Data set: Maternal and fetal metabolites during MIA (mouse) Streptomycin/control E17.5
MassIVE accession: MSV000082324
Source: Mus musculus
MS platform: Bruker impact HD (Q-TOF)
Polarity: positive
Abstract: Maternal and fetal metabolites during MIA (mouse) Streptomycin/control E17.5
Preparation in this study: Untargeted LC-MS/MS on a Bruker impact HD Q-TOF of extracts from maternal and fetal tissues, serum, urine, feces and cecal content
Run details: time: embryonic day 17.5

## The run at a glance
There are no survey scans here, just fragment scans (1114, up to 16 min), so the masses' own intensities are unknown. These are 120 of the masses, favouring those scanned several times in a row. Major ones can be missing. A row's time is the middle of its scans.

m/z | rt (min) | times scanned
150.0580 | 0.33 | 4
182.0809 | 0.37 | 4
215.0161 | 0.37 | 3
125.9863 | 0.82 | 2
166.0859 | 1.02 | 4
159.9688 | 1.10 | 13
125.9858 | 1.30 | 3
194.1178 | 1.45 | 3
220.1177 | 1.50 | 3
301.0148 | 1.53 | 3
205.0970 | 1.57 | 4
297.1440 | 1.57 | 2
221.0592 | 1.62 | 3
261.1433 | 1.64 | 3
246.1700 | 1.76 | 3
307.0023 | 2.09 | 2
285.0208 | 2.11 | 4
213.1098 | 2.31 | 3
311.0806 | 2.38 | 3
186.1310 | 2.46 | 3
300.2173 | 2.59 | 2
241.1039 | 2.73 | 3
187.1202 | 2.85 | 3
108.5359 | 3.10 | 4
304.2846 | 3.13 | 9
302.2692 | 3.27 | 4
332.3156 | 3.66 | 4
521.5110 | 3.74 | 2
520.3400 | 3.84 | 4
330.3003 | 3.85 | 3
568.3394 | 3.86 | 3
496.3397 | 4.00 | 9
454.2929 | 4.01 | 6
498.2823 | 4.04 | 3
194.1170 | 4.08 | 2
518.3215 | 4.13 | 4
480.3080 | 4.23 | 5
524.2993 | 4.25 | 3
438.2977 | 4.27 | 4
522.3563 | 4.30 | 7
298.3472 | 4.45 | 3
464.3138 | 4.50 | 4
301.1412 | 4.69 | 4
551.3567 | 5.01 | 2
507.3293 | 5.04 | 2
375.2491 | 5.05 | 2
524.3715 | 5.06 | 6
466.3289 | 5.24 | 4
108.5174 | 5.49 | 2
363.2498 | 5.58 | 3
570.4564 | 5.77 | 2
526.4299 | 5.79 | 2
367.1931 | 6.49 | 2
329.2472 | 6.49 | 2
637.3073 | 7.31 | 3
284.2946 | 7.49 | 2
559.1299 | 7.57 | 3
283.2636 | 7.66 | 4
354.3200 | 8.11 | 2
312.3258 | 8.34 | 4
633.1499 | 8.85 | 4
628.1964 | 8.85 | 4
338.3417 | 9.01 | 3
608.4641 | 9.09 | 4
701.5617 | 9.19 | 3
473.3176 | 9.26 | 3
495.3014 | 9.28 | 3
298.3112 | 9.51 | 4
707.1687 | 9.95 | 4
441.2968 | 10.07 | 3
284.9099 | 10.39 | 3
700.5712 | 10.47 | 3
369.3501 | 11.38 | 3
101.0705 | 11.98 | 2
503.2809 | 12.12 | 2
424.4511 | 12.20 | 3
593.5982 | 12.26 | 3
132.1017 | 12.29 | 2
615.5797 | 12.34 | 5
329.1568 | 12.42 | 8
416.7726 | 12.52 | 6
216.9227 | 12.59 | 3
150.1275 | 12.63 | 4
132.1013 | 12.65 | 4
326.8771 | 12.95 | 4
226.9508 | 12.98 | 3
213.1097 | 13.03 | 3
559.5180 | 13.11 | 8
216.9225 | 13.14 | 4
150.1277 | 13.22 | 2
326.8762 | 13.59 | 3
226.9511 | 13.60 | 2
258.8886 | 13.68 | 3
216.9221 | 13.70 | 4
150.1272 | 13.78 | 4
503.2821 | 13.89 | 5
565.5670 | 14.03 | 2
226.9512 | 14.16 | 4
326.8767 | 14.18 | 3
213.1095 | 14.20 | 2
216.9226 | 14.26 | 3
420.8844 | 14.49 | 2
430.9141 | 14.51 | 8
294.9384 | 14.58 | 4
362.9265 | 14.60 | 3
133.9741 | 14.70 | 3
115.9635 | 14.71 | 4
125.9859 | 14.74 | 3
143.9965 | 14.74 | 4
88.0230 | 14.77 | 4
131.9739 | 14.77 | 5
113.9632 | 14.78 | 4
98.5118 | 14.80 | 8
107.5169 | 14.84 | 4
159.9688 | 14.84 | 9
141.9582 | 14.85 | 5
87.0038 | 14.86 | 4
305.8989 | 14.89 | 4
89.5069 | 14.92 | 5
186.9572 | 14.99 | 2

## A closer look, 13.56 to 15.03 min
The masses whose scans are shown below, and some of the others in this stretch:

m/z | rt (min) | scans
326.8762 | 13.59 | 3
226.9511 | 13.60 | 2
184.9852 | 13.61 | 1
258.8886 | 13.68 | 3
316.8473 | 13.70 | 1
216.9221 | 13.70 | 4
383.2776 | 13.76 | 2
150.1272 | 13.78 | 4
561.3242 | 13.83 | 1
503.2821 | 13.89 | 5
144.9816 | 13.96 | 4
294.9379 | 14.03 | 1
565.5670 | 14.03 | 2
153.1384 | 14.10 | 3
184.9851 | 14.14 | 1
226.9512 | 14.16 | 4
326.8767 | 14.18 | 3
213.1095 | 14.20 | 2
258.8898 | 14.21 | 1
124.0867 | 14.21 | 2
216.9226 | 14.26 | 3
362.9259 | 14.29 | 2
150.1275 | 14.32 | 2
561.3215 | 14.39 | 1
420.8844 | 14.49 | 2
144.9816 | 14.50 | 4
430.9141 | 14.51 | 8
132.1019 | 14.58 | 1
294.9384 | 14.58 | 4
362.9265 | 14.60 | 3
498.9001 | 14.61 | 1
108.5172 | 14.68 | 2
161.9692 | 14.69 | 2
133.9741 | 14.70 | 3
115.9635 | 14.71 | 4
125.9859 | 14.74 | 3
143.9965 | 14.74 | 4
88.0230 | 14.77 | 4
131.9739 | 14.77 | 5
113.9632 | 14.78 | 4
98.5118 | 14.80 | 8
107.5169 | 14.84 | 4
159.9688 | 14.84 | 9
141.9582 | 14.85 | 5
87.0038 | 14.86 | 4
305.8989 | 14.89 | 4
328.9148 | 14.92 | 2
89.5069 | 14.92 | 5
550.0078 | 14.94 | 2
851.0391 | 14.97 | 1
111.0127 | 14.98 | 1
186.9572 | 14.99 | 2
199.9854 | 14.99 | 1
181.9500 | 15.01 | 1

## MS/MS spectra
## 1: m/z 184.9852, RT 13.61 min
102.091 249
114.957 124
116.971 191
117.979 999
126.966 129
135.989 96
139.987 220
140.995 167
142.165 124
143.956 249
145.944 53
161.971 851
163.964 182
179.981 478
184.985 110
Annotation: Reads as inorganic or metal-containing ion. Confidence 0.80.

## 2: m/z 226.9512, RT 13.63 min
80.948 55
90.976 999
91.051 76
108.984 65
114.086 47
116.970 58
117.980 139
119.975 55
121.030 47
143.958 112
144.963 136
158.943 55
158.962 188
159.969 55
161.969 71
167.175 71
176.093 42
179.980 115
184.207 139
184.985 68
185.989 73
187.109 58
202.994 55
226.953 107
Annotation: Reads as salt cluster ion. This scan alone may not settle the call. Confidence 0.78.

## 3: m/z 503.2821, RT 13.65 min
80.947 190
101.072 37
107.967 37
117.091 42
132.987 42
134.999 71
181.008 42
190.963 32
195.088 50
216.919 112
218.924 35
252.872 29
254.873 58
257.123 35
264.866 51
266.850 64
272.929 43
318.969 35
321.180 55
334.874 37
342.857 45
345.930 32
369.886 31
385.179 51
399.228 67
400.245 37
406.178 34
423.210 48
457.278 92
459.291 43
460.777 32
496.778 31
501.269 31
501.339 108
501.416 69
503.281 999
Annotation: Neutral losses: CO2 to 459.291, CH2O2 to 457.278.

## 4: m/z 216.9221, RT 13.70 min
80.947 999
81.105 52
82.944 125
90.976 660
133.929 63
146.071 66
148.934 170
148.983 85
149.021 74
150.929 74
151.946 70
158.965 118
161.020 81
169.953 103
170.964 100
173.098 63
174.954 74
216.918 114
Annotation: Likely salt cluster ion: C2H2O4ClNa4+. Confidence 0.97.

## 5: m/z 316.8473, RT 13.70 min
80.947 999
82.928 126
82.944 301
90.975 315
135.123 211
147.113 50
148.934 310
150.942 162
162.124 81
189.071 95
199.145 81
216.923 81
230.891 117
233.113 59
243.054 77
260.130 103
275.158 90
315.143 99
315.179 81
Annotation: Reads as inorganic or metal-containing ion. This scan alone may not settle the call. Confidence 0.76.

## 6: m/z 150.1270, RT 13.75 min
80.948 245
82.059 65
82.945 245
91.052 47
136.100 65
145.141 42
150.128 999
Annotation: Ion formula C10H16N+; adduct and structure open. This scan alone may not settle the call.

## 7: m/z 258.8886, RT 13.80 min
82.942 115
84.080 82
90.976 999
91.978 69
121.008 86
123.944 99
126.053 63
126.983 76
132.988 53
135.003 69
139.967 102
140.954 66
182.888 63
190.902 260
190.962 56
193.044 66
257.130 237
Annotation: Likely salt cluster ion: CH5O4Cl2Na3K+. This scan alone may not settle the call. Confidence 0.94.

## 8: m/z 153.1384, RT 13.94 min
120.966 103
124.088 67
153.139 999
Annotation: Ion formula probably C9H17N2+. This scan alone may not settle the call.

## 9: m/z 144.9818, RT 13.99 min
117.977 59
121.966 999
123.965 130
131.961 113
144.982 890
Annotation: Reads as inorganic or metal-containing ion. Confidence 0.80.

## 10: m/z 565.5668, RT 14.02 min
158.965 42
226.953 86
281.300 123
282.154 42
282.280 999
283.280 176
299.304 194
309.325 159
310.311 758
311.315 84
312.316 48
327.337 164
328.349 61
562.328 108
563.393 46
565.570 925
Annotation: [M+H]+ of C36H72N2O2; a weak lead is N-[2-(hexadecanoylamino)ethyl]octadecanamide, CCCCCCCCCCCCCCCCCC(=O)NCCNC(=O)CCCCCCCCCCCCCCC or something close to it. This scan alone may not settle the call. Confidence 0.69.
Assigned peaks: 565.570: C36H73N2O2+ (precursor) | 327.337: C20H43N2O+ | 310.311: C20H40NO+ | 309.325: C20H41N2+ | 282.280: C18H36NO+

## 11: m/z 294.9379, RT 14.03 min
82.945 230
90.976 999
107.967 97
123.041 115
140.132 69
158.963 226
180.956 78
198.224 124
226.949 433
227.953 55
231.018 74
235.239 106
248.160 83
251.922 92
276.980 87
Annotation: Reads as salt cluster ion. Confidence 0.80.

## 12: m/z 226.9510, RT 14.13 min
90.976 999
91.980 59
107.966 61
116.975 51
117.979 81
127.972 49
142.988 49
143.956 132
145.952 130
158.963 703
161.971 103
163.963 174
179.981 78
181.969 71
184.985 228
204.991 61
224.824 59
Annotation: Reads as salt cluster ion. Confidence 0.80.

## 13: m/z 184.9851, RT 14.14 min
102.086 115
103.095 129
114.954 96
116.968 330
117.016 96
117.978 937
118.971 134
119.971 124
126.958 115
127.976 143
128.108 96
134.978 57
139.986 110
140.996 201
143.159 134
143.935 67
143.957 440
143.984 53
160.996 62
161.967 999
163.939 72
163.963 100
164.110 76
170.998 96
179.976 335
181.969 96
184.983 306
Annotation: Reads as inorganic or metal-containing ion. Confidence 0.80.

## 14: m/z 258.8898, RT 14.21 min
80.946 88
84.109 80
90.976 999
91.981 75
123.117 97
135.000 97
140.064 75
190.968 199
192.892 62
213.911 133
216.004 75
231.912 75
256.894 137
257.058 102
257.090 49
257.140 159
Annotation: Likely salt cluster ion: CH5O4Cl2Na3K+. This scan alone may not settle the call. Confidence 0.94.

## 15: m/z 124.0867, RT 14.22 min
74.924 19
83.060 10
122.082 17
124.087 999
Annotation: Ion formula C6H10N3+; adduct and structure open. This scan alone may not settle the call.

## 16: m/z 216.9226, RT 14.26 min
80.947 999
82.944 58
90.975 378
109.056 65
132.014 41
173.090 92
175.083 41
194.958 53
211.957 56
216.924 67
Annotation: Likely salt cluster ion: C2O2ClF3Na3+. Confidence 0.97.

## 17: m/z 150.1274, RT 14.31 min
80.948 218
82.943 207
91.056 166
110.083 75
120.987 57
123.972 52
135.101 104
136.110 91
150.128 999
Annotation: Ion formula probably C10H16N+. This scan alone may not settle the call.

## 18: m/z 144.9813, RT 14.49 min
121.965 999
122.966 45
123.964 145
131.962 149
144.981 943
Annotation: Reads as inorganic or metal-containing ion. Confidence 0.80.

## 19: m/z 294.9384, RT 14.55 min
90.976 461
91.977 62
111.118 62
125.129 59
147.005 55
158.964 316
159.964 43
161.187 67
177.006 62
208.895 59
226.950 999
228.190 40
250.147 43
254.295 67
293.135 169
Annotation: Reads as salt cluster ion. Confidence 0.80.

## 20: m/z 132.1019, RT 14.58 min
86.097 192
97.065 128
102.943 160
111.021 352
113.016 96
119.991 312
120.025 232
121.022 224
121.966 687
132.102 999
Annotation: Ion C6H14NO2+, likely [M+H]+ of C6H13NO2; structure open. Much of the strong signal is not assigned to this ion.

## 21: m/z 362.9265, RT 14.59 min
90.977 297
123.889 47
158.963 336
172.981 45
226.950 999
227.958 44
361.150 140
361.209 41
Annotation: Reads as salt cluster ion. Confidence 0.80.

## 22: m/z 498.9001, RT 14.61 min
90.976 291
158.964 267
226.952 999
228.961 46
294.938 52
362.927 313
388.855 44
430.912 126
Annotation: Reads as salt cluster ion. Confidence 0.80.

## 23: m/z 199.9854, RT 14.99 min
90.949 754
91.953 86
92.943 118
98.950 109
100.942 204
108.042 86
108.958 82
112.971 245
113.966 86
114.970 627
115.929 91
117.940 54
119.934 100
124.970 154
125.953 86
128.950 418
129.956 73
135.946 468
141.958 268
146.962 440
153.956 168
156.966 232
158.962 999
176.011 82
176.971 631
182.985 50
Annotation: Reads as inorganic or metal-containing ion. Confidence 0.80.

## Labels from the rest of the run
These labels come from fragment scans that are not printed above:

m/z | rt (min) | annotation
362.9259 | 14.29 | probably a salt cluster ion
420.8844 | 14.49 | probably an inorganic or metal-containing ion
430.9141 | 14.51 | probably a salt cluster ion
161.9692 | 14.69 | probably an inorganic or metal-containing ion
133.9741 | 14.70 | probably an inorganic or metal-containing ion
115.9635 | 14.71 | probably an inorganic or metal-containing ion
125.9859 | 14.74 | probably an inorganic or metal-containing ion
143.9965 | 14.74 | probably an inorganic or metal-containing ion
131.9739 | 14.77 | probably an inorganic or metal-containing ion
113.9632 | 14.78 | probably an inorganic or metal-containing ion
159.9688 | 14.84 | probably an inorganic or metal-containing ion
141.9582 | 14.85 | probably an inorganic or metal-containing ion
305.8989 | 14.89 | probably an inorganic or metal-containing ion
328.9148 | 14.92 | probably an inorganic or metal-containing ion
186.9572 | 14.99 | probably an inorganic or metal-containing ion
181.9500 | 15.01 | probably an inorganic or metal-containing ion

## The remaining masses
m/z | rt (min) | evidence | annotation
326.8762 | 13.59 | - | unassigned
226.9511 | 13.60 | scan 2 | probably a salt cluster ion
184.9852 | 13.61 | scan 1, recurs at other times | probably an inorganic or metal-containing ion (perhaps background, or a peak's tail)
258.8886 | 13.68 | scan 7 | probably a salt cluster ion
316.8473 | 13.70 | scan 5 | probably an inorganic or metal-containing ion
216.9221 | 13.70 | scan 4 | probably a salt cluster ion
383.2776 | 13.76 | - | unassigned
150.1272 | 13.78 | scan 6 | probably C10H16N+
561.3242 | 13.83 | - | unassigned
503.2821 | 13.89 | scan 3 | unassigned
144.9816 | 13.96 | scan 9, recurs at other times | probably an inorganic or metal-containing ion (perhaps background, or a peak's tail)
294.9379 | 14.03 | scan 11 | probably a salt cluster ion
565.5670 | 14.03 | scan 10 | tentatively N-[2-(hexadecanoylamino)ethyl]octadecanamide or an isomer, C36H72N2O2 [M+H]+, usually a lab contaminant
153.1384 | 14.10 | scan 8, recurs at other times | tentatively C9H17N2+ (perhaps background, or a peak's tail)
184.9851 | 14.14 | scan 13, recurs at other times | probably an inorganic or metal-containing ion (perhaps background, or a peak's tail)
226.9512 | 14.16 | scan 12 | probably a salt cluster ion
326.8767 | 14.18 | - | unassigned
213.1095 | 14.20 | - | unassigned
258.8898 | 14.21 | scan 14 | probably a salt cluster ion
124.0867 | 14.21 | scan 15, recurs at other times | probably C6H10N3+ (perhaps background, or a peak's tail)
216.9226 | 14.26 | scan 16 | probably a salt cluster ion
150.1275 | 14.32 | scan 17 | tentatively C10H16N+
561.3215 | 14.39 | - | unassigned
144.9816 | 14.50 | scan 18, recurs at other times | probably an inorganic or metal-containing ion (perhaps background, or a peak's tail)
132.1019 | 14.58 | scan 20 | probably C6H13NO2 [M+H]+ (the spectrum may be mixed)
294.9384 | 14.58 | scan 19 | probably a salt cluster ion
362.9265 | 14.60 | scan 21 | probably a salt cluster ion
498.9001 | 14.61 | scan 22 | probably a salt cluster ion
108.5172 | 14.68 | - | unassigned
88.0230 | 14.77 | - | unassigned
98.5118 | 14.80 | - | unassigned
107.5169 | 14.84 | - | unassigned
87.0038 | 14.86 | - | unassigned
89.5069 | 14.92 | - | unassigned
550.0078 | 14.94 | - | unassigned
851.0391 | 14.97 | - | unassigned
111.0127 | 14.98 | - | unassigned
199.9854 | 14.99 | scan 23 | probably an inorganic or metal-containing ion